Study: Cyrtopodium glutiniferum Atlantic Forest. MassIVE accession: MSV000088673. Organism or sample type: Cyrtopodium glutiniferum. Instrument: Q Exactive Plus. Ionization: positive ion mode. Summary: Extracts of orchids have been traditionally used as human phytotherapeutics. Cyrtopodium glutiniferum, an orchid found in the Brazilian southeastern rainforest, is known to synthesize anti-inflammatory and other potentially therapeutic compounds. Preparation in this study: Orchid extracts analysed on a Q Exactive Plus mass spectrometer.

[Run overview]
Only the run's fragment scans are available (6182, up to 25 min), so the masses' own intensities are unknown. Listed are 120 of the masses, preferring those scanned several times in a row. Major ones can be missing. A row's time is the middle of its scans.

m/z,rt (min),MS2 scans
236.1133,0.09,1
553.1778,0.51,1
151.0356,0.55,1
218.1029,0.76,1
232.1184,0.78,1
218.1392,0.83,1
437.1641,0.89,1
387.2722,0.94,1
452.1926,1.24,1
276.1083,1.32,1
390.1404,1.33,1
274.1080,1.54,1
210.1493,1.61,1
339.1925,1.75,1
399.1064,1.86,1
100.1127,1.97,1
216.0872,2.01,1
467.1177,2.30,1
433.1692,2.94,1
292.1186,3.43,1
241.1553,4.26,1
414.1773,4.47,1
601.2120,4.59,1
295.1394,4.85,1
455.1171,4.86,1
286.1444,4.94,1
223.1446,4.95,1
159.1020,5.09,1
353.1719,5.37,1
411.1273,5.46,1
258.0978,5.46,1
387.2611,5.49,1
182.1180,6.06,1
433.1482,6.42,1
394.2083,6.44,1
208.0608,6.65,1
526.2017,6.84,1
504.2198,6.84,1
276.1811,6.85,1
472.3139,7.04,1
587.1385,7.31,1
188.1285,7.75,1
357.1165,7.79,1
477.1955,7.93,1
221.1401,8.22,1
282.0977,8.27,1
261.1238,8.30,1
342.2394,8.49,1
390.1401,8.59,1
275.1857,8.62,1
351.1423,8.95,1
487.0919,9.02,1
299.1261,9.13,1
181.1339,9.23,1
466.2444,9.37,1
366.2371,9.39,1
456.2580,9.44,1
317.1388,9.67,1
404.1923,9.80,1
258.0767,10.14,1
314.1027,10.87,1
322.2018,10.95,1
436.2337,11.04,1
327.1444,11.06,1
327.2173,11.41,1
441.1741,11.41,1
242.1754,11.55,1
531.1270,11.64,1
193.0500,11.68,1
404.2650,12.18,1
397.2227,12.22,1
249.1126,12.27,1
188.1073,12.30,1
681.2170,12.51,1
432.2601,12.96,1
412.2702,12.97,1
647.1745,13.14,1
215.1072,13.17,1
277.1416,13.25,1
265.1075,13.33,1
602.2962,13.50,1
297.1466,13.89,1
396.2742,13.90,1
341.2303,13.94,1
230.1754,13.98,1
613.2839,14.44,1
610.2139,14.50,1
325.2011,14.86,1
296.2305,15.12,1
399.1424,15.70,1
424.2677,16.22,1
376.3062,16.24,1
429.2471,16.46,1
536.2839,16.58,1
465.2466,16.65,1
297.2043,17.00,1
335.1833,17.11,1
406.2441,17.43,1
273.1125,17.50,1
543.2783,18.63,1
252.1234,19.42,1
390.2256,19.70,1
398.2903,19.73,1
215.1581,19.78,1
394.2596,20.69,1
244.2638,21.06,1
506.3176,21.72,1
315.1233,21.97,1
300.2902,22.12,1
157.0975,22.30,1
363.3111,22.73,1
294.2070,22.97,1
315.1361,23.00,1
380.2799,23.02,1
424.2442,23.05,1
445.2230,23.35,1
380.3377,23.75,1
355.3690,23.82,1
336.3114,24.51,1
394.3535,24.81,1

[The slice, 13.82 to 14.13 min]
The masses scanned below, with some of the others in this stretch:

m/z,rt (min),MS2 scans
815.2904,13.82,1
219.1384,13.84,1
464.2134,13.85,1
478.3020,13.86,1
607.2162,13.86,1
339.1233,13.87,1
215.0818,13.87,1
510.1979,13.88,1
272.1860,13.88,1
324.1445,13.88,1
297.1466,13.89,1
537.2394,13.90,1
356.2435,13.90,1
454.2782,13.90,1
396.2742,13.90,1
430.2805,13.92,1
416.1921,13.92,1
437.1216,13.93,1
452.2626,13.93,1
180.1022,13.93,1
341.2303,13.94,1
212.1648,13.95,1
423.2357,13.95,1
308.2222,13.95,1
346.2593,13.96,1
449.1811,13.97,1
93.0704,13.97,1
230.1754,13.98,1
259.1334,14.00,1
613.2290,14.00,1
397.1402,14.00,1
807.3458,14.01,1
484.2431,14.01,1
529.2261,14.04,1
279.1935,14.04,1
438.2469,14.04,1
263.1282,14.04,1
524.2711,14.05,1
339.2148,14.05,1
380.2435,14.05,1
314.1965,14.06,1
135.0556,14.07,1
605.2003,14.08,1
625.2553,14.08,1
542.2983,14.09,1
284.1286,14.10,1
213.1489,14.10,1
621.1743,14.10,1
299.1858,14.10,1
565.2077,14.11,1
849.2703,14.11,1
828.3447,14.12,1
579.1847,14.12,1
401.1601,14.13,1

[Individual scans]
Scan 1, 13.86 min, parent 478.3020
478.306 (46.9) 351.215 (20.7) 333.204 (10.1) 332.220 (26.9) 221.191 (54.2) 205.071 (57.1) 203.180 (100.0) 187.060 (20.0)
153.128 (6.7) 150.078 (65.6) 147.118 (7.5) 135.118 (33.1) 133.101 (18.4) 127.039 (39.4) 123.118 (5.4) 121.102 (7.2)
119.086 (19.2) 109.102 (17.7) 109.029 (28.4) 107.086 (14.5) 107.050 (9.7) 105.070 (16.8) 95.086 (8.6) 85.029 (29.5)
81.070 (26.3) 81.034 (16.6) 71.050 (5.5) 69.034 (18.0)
Composition C23H44NO9+; not identified further. (p = 0.99).
Peak formulas, by exact mass:
- m/z 478.306 precursor
- m/z 221.191 C15H25O+
- m/z 205.071 C8H13O6+
- m/z 203.180 C15H23+
- m/z 187.060 C8H11O5+
- m/z 153.128 C10H17O+
- m/z 150.078 C5H12NO4+
- m/z 147.118 C11H15+
- m/z 135.118 C10H15+
- m/z 133.101 C10H13+
- m/z 127.039 C6H7O3+
- m/z 123.118 C9H15+
- m/z 121.102 C9H13+
- m/z 119.086 C9H11+
- m/z 109.102 C8H13+
- m/z 109.029 C6H5O2+
- m/z 107.086 C8H11+
- m/z 107.050 C7H7O+
- m/z 105.070 C8H9+
- m/z 95.086 C7H11+
- m/z 85.029 C4H5O2+
- m/z 81.070 C6H9+
- m/z 81.034 C5H5O+
- m/z 71.050 C4H7O+
- m/z 69.034 C4H5O+

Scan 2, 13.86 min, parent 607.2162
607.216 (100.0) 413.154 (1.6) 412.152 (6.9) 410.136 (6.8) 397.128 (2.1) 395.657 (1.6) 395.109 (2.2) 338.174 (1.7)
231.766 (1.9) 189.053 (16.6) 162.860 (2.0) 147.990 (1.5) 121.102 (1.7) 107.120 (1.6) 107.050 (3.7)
Small ions: 121.102 C9H13+, 107.050 C7H7O+. No confident formula. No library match.

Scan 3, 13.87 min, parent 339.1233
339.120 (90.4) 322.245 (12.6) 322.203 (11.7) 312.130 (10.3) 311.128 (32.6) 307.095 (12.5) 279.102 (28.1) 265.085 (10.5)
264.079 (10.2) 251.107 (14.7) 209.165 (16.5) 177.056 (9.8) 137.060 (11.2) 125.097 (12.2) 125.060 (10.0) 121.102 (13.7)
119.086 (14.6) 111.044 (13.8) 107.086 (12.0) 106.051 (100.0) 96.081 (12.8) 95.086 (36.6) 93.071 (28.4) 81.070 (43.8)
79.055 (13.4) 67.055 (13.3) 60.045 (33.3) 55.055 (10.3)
Composition C20H19O5+; not identified further. This ion alone may not settle the call.

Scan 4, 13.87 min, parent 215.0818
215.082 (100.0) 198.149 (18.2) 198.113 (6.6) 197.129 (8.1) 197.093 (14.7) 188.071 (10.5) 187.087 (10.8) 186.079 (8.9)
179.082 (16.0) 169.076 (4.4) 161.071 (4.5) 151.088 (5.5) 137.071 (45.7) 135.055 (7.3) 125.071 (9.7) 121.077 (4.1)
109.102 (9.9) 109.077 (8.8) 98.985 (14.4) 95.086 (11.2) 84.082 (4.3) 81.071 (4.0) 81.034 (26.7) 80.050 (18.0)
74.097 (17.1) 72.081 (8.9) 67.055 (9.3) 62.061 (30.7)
Composition C12H11N2O2+; not identified further.

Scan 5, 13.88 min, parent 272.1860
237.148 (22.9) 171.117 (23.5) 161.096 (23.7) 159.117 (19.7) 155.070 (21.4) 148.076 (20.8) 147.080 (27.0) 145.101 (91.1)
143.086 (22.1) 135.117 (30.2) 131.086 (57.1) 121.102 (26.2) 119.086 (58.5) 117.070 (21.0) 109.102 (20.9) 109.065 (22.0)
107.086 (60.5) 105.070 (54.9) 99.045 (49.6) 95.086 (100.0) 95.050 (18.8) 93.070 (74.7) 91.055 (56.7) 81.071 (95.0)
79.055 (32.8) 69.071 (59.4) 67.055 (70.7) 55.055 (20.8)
Composition C14H26NO4+; not identified further. (p = 0.95).
Peak formulas, by exact mass:
- m/z 161.096 C11H13O+
- m/z 159.117 C12H15+
- m/z 147.080 C10H11O+
- m/z 145.101 C11H13+
- m/z 143.086 C11H11+
- m/z 135.117 C10H15+
- m/z 131.086 C10H11+
- m/z 121.102 C9H13+
- m/z 119.086 C9H11+
- m/z 117.070 C9H9+
- m/z 109.102 C8H13+
- m/z 109.065 C7H9O+
- m/z 107.086 C8H11+
- m/z 105.070 C8H9+
- m/z 99.045 C5H7O2+
- m/z 95.086 C7H11+
- m/z 95.050 C6H7O+
- m/z 93.070 C7H9+
- m/z 91.055 C7H7+
- m/z 81.071 C6H9+
- m/z 79.055 C6H7+
- m/z 69.071 C5H9+
- m/z 67.055 C5H7+
- m/z 55.055 C4H7+

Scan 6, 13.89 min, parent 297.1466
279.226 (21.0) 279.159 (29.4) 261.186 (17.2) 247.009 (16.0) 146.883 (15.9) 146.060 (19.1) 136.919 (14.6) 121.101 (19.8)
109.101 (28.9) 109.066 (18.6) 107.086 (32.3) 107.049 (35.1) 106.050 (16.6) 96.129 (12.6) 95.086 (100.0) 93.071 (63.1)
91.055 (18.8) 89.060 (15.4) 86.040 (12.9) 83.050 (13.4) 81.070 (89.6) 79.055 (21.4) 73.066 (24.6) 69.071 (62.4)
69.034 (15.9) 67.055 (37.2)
Ranked ion formulas (unconfirmed): C12H26O6P+ 0.57. The first would be C12H25O6P as [M+H]+. Assuming C12H26O6P+: fragment formulas: 121.101 C9H13+, 109.101 C8H13+, 109.066 C7H9O+, 107.086 C8H11+, 107.049 C7H7O+, 95.086 C7H11+, 93.071 C7H9+, 91.055 C7H7+, 89.060 C4H9O2+, 83.050 C5H7O+, 81.070 C6H9+, 79.055 C6H7+, 73.066 C4H9O+, 69.071 C5H9+, 69.034 C4H5O+, 67.055 C5H7+. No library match.

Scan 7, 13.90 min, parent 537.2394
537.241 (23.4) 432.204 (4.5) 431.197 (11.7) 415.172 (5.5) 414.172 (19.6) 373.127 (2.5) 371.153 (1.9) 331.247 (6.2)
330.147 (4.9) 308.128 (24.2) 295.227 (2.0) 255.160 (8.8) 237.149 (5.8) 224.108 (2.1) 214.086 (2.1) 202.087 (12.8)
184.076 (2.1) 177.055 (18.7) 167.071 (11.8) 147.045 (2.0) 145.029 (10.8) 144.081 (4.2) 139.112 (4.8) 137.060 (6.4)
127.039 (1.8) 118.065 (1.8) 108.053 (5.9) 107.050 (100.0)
C33H33N2O5+; most likely C33H32N2O5 as [M+H]+. No structure assigned. (p = 0.90).
Peak formulas, by exact mass:
- m/z 537.241 precursor
- m/z 414.172 C26H24NO4+
- m/z 255.160 C14H23O4+
- m/z 237.149 C14H21O3+
- m/z 202.087 C12H12NO2+
- m/z 177.055 C10H9O3+
- m/z 167.071 C9H11O3+
- m/z 145.029 C9H5O2+
- m/z 139.112 C9H15O+
- m/z 137.060 C8H9O2+
- m/z 107.050 C7H7O+

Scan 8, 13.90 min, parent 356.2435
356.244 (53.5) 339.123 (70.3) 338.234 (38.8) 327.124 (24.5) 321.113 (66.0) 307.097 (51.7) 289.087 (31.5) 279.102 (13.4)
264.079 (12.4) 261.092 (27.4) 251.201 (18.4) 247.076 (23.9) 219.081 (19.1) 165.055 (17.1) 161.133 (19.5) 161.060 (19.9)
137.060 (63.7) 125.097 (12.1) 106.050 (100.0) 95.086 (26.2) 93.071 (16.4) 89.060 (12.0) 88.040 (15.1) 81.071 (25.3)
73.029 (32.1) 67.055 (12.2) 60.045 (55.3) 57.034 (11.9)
C19H34NO5+; most likely C19H33NO5 as [M+H]+. No structure assigned. (p = 0.79). Class: Carboxylic acids and derivatives.
Peak formulas, by exact mass:
- m/z 356.244 precursor
- m/z 338.234 C19H32NO4+ (loss of H2O)
- m/z 165.055 C9H9O3+
- m/z 161.133 C12H17+
- m/z 161.060 C10H9O2+
- m/z 137.060 C8H9O2+
- m/z 125.097 C8H13O+
- m/z 106.050 C3H8NO3+
- m/z 95.086 C7H11+
- m/z 93.071 C7H9+
- m/z 88.040 C3H6NO2+
- m/z 81.071 C6H9+
- m/z 73.029 C3H5O2+
- m/z 67.055 C5H7+
- m/z 60.045 C2H6NO+
- m/z 57.034 C3H5O+

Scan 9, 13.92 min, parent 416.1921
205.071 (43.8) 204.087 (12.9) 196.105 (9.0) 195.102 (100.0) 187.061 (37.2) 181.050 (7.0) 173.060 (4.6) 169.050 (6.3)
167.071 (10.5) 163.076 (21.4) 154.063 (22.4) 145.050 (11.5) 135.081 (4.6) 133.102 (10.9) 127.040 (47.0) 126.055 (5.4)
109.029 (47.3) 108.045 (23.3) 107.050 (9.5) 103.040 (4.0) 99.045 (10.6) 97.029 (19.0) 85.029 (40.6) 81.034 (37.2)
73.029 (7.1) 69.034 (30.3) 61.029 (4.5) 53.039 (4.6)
Composition C19H30NO9+; not identified further. (p = 1.00).
Peak formulas, by exact mass:
- m/z 205.071 C8H13O6+
- m/z 204.087 C8H14NO5+
- m/z 195.102 C11H15O3+
- m/z 187.061 C8H11O5+
- m/z 181.050 C9H9O4+
- m/z 169.050 C8H9O4+
- m/z 167.071 C9H11O3+
- m/z 163.076 C10H11O2+
- m/z 154.063 C8H10O3+•
- m/z 145.050 C6H9O4+
- m/z 135.081 C9H11O+
- m/z 133.102 C10H13+
- m/z 127.040 C6H7O3+
- m/z 109.029 C6H5O2+
- m/z 107.050 C7H7O+
- m/z 99.045 C5H7O2+
- m/z 97.029 C5H5O2+
- m/z 85.029 C4H5O2+
- m/z 81.034 C5H5O+
- m/z 73.029 C3H5O2+
- m/z 69.034 C4H5O+
- m/z 61.029 C2H5O2+
- m/z 53.039 C4H5+

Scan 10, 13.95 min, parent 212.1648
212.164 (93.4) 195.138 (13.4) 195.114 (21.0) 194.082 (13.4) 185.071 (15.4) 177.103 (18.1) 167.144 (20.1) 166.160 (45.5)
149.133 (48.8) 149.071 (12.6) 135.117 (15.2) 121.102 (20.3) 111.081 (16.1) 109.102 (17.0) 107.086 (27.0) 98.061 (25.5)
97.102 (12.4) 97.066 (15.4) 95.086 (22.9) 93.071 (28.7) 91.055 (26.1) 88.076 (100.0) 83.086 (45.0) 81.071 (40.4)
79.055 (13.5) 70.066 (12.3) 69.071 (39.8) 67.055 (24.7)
Composition C12H22NO2+; not identified further. (p = 1.00).
Peak formulas, by exact mass:
- m/z 212.164 precursor
- m/z 195.138 C12H19O2+ (loss of NH3)
- m/z 167.144 C11H19O+ (loss of CH3NO)
- m/z 166.160 C11H20N+ (loss of CH2O2)
- m/z 149.133 C11H17+ (loss of CH5NO2)
- m/z 135.117 C10H15+ (loss of C2H7NO2)
- m/z 121.102 C9H13+ (loss of C3H9NO2)
- m/z 111.081 C7H11O+
- m/z 109.102 C8H13+
- m/z 107.086 C8H11+
- m/z 98.061 C5H8NO+
- m/z 97.102 C7H13+
- m/z 97.066 C6H9O+
- m/z 95.086 C7H11+
- m/z 93.071 C7H9+
- m/z 91.055 C7H7+
- m/z 88.076 C4H10NO+
- m/z 83.086 C6H11+
- m/z 81.071 C6H9+
- m/z 79.055 C6H7+
- m/z 70.066 C4H8N+
- m/z 69.071 C5H9+
- m/z 67.055 C5H7+

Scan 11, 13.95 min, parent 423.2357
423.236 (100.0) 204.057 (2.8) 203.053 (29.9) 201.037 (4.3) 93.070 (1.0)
C21H36NaO7+; most likely C21H36O7 as [M+Na]+. No structure assigned. (p = 0.93).
Peak formulas, by exact mass:
- m/z 423.236 precursor
- m/z 203.053 C6H12NaO6+
- m/z 201.037 C6H10NaO6+
Candidates for C21H36O7 [M+Na]+, with the chance of each:
- C=CC(C)(CCC=C(C)C(O)CC=C(C)C)OC1OC(CO)C(O)C(O)C1O, p=10%
- other, p=90%

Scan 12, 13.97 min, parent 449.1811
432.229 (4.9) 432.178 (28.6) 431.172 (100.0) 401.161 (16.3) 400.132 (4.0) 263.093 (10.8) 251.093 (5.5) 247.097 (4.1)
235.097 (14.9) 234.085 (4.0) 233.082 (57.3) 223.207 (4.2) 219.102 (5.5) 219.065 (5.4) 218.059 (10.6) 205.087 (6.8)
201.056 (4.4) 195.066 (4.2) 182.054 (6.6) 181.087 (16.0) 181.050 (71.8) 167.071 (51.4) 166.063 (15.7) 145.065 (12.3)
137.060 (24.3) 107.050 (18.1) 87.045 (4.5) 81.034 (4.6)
C23H29O9+; most likely C23H28O9 as [M+H]+. No structure assigned. (p = 0.98). Class: Furanoid lignans.
Peak formulas, by exact mass:
- m/z 431.172 C23H27O8+ (loss of H2O)
- m/z 401.161 C22H25O7+ (loss of CH4O2)
- m/z 263.093 C14H15O5+
- m/z 251.093 C13H15O5+
- m/z 247.097 C14H15O4+
- m/z 235.097 C13H15O4+
- m/z 233.082 C13H13O4+
- m/z 219.102 C13H15O3+
- m/z 218.059 C12H10O4+•
- m/z 205.087 C12H13O3+
- m/z 201.056 C12H9O3+
- m/z 195.066 C10H11O4+
- m/z 181.087 C10H13O3+
- m/z 181.050 C9H9O4+
- m/z 167.071 C9H11O3+
- m/z 166.063 C9H10O3+•
- m/z 145.065 C10H9O+
- m/z 137.060 C8H9O2+
- m/z 107.050 C7H7O+
- m/z 87.045 C4H7O2+
- m/z 81.034 C5H5O+

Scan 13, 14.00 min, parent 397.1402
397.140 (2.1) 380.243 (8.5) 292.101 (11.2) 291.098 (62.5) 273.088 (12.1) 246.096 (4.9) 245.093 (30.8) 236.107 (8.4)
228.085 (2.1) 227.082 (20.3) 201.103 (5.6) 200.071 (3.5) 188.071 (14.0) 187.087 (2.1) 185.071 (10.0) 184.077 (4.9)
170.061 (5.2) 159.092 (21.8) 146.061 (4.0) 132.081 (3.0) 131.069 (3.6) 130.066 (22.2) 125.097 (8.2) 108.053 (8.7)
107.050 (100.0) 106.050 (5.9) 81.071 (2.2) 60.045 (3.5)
C21H21N2O6+; most likely C21H20N2O6 as [M+H]+. No structure assigned. (p = 0.99). Class: Carboxylic acids and derivatives.
Peak formulas, by exact mass:
- m/z 397.140 precursor
- m/z 291.098 C14H15N2O5+
- m/z 273.088 C14H13N2O4+
- m/z 245.093 C13H13N2O3+
- m/z 236.107 C16H14NO+
- m/z 227.082 C13H11N2O2+
- m/z 201.103 C12H13N2O+
- m/z 188.071 C11H10NO2+
- m/z 185.071 C11H9N2O+
- m/z 184.077 C12H10NO+
- m/z 170.061 C11H8NO+
- m/z 159.092 C10H11N2+
- m/z 146.061 C9H8NO+
- m/z 130.066 C9H8N+
- m/z 125.097 C8H13O+
- m/z 107.050 C7H7O+
- m/z 106.050 C3H8NO3+

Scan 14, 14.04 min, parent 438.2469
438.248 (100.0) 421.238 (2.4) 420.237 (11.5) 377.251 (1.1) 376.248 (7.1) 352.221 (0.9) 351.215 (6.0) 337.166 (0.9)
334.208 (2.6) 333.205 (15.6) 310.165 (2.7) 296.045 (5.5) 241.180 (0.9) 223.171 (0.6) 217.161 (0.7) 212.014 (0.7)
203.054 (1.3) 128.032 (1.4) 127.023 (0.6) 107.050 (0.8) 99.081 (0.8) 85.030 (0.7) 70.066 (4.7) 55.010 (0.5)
C21H37NNaO7+; most likely C21H37NO7 as [M+Na]+. No structure assigned. (p = 0.95).
Peak formulas, by exact mass:
- m/z 438.248 precursor
- m/z 420.237 C21H35NNaO6+ (loss of H2O)
- m/z 376.248 C20H35NNaO4+ (loss of CH2O3)
- m/z 337.166 C18H25O6+
- m/z 333.205 C18H30NaO4+
- m/z 241.180 C12H26NaO3+
- m/z 203.054 C6H12NaO6+
- m/z 128.032 C3H7NNaO3+
- m/z 107.050 C7H7O+
- m/z 99.081 C6H11O+
- m/z 85.030 C4H5O2+
- m/z 70.066 C4H8N+

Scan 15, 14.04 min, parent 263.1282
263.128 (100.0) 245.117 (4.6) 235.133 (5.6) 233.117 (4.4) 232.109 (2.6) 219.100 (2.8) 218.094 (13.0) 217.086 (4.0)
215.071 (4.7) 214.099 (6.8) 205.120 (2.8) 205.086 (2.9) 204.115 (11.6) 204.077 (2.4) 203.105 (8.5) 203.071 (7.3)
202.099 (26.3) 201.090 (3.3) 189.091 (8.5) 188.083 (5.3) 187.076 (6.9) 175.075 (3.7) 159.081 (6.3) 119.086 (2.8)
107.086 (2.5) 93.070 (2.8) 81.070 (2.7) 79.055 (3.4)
Composition C15H19O4+; not identified further. (p = 1.00).
Peak formulas, by exact mass:
- m/z 263.128 precursor
- m/z 218.094 C13H14O3+•
- m/z 215.071 C13H11O3+
- m/z 214.099 C14H14O2+•
- m/z 205.086 C12H13O3+ (loss of C3H6O)
- m/z 204.115 C13H16O2+•
- m/z 203.071 C12H11O3+ (loss of C3H8O)
- m/z 202.099 C13H14O2+•
- m/z 189.091 C12H13O2+ (loss of C3H6O2)
- m/z 187.076 C12H11O2+ (loss of C3H8O2)
- m/z 175.075 C11H11O2+ (loss of C4H8O2)
- m/z 159.081 C11H11O+
- m/z 119.086 C9H11+
- m/z 107.086 C8H11+
- m/z 93.070 C7H9+
- m/z 81.070 C6H9+
- m/z 79.055 C6H7+

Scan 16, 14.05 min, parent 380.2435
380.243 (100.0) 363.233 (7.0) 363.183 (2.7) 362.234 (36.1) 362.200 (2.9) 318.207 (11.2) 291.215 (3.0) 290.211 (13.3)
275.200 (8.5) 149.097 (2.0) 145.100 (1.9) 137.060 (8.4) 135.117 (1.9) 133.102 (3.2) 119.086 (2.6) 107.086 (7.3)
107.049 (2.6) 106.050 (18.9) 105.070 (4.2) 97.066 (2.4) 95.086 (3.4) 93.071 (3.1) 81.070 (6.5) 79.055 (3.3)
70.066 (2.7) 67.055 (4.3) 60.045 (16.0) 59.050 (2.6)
Composition C21H34NO5+; not identified further. (p = 0.99).
Peak formulas, by exact mass:
- m/z 380.243 precursor
- m/z 362.234 C21H32NO4+ (loss of H2O)
- m/z 149.097 C10H13O+
- m/z 137.060 C8H9O2+
- m/z 135.117 C10H15+
- m/z 133.102 C10H13+
- m/z 119.086 C9H11+
- m/z 107.086 C8H11+
- m/z 107.049 C7H7O+
- m/z 106.050 C3H8NO3+
- m/z 105.070 C8H9+
- m/z 97.066 C6H9O+
- m/z 95.086 C7H11+
- m/z 93.071 C7H9+
- m/z 81.070 C6H9+
- m/z 79.055 C6H7+
- m/z 70.066 C4H8N+
- m/z 67.055 C5H7+
- m/z 60.045 C2H6NO+
- m/z 59.050 C3H7O+

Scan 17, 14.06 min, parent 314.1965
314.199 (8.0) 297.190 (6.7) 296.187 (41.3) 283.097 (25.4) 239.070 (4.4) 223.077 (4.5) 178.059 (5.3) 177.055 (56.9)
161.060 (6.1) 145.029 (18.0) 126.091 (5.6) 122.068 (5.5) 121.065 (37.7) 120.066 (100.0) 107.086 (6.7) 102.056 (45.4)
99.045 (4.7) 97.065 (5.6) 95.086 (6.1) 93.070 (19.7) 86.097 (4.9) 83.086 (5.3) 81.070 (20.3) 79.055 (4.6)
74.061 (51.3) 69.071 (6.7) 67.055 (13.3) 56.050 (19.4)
Composition C16H28NO5+; not identified further. (p = 0.99).
Peak formulas, by exact mass:
- m/z 314.199 precursor
- m/z 296.187 C16H26NO4+ (loss of H2O)
- m/z 161.060 C10H9O2+
- m/z 145.029 C9H5O2+
- m/z 126.091 C7H12NO+
- m/z 121.065 C8H9O+
- m/z 120.066 C4H10NO3+
- m/z 107.086 C8H11+
- m/z 102.056 C4H8NO2+
- m/z 99.045 C5H7O2+
- m/z 97.065 C6H9O+
- m/z 95.086 C7H11+
- m/z 93.070 C7H9+
- m/z 86.097 C5H12N+
- m/z 83.086 C6H11+
- m/z 81.070 C6H9+
- m/z 79.055 C6H7+
- m/z 74.061 C3H8NO+
- m/z 69.071 C5H9+
- m/z 67.055 C5H7+
- m/z 56.050 C3H6N+

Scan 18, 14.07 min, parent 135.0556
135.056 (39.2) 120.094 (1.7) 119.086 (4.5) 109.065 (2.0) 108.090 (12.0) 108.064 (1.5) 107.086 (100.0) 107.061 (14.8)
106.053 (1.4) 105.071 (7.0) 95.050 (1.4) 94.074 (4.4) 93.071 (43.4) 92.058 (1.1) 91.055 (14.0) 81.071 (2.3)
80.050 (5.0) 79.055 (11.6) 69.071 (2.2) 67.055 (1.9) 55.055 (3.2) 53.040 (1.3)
C7H7N2O+; most likely C7H6N2O as [M+H]+. No structure assigned. Much of the strong signal is not assigned to this ion.

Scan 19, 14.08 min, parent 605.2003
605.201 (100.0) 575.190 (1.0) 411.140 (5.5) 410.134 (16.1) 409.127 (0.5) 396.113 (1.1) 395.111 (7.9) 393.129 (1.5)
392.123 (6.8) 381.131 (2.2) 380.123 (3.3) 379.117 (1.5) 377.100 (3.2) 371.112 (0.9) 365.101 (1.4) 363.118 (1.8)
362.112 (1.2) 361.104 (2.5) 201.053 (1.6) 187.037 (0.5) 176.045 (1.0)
C31H34NaO11+; most likely C31H34O11 as [M+Na]+. No structure assigned. (p = 0.99). Class: 2-arylbenzofuran flavonoids.
Peak formulas, by exact mass:
- m/z 605.201 precursor
- m/z 410.134 C21H23NaO7+•
- m/z 395.111 C20H20NaO7+
- m/z 379.117 C20H20NaO6+
- m/z 371.112 C18H20NaO7+
- m/z 365.101 C19H18NaO6+
- m/z 201.053 C10H10NaO3+
Candidates for C31H34O11 [M+Na]+, with the chance of each:
- COc1cc(C(=O)C(CO)Oc2c(OC)cc(C3Oc4c(OC)cc(C=CCO)cc4C3CO)cc2OC)ccc1O (in silico), p=18%
- other, p=82%

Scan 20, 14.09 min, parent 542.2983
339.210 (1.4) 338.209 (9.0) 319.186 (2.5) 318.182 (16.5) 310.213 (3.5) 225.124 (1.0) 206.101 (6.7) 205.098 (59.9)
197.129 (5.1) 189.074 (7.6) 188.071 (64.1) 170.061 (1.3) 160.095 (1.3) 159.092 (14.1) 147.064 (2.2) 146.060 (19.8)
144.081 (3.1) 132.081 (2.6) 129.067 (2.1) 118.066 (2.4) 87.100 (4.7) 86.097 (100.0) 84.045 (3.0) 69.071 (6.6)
C28H40N5O6+; most likely C28H39N5O6 as [M+H]+. No structure assigned. (p = 0.99). Class: Polypeptides.
Peak formulas, by exact mass:
- m/z 338.209 C17H28N3O4+
- m/z 318.182 C17H24N3O3+
- m/z 205.098 C11H13N2O2+
- m/z 197.129 C10H17N2O2+
- m/z 188.071 C11H10NO2+
- m/z 159.092 C10H11N2+
- m/z 146.060 C9H8NO+
- m/z 86.097 C5H12N+
- m/z 69.071 C5H9+

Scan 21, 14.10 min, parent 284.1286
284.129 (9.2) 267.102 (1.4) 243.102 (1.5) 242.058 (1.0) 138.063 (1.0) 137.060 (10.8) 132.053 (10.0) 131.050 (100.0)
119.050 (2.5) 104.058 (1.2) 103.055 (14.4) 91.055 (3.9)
Composition C17H18NO3+; not identified further. (p = 1.00). Class: Cinnamic acids and derivatives.
Peak formulas, by exact mass:
- m/z 284.129 precursor
- m/z 137.060 C8H9O2+
- m/z 131.050 C9H7O+
- m/z 103.055 C8H7+

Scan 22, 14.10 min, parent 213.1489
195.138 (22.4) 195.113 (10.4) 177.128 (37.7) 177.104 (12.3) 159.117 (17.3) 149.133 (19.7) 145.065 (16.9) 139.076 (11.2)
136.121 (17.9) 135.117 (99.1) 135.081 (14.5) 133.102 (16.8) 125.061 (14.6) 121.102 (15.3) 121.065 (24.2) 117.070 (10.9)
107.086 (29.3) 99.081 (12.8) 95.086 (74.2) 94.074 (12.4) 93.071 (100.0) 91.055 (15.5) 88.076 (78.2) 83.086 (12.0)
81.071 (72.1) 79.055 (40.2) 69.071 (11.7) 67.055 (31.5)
C12H21O3+; most likely C12H20O3 as [M+H]+. No structure assigned. (p = 0.92).
Peak formulas, by exact mass:
- m/z 195.138 C12H19O2+ (loss of H2O)
- m/z 177.128 C12H17O+ (loss of 2 H2O)
- m/z 159.117 C12H15+ (loss of 3 H2O)
- m/z 149.133 C11H17+ (loss of CH2O2 + H2O)
- m/z 139.076 C8H11O2+ (loss of C4H10O)
- m/z 135.117 C10H15+ (loss of C2H6O3)
- m/z 135.081 C9H11O+
- m/z 133.102 C10H13+
- m/z 125.061 C7H9O2+ (loss of C5H12O)
- m/z 121.102 C9H13+ (loss of C3H8O3)
- m/z 117.070 C9H9+
- m/z 107.086 C8H11+
- m/z 99.081 C6H11O+
- m/z 95.086 C7H11+
- m/z 93.071 C7H9+
- m/z 91.055 C7H7+
- m/z 83.086 C6H11+
- m/z 81.071 C6H9+
- m/z 79.055 C6H7+
- m/z 69.071 C5H9+
- m/z 67.055 C5H7+

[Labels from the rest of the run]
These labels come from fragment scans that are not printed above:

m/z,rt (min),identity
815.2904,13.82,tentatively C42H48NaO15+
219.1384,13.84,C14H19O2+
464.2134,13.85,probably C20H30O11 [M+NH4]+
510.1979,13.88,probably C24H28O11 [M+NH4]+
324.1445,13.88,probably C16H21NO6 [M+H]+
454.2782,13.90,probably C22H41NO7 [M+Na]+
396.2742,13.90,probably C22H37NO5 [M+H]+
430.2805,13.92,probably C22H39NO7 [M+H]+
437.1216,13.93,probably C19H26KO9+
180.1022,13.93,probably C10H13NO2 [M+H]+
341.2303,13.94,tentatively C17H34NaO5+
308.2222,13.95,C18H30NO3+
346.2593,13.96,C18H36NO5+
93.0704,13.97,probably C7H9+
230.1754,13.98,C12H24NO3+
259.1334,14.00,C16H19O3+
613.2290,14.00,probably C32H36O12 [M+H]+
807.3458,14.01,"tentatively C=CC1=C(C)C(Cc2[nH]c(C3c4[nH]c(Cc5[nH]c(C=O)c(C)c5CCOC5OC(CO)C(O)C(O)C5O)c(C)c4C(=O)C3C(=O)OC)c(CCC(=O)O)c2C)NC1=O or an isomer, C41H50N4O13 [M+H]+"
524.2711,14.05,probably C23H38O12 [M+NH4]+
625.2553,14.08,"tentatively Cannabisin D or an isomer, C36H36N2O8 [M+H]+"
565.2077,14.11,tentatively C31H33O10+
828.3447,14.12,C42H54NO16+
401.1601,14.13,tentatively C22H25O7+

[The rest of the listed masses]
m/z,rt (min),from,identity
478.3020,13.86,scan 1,C23H44NO9+
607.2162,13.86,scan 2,unknown
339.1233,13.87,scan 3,probably C20H19O5+
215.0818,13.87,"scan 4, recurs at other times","probably C12H11N2O2+ (perhaps background, or a peak's tail)"
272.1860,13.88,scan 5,C14H26NO4+
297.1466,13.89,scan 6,unknown
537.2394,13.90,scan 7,probably C33H32N2O5 [M+H]+
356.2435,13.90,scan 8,probably C19H33NO5 [M+H]+
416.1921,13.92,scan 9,C19H30NO9+
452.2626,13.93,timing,probably [M+Na]+ of the molecule that gives 430.2805 (C22H39NO7)
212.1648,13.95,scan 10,C12H22NO2+
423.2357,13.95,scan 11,probably C21H36O7 [M+Na]+
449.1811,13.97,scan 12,probably C23H28O9 [M+H]+
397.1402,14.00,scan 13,probably C21H20N2O6 [M+H]+
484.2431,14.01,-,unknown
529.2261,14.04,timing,probably [M+Na]+ of the molecule that gives 524.2711 (C23H38O12)
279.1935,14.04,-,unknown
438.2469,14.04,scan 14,probably C21H37NO7 [M+Na]+
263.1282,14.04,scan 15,C15H19O4+
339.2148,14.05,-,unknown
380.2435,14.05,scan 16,C21H34NO5+
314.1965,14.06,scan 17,C16H28NO5+
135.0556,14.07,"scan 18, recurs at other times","probably C7H6N2O [M+H]+ (the spectrum may be mixed) (perhaps background, or a peak's tail)"
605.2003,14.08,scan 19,probably C31H34O11 [M+Na]+
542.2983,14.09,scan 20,probably C28H39N5O6 [M+H]+
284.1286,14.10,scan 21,C17H18NO3+
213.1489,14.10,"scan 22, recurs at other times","probably C12H20O3 [M+H]+ (perhaps background, or a peak's tail)"
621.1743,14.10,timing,probably [M+K]+ of the molecule that gives 605.2003 (C31H34O11)
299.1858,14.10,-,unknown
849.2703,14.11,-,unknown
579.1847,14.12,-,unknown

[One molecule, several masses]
- At 13.92 min, 2 masses probably come from one molecule, C22H39NO7: 430.2805 [M+H]+ and 452.2626 [M+Na]+.
- At 14.05 min, 2 masses probably come from one molecule, C23H38O12: 524.2711 [M+NH4]+ and 529.2261 [M+Na]+.
- At 14.08 min, 2 masses probably come from one molecule, C31H34O11: 605.2003 [M+Na]+ and 621.1743 [M+K]+.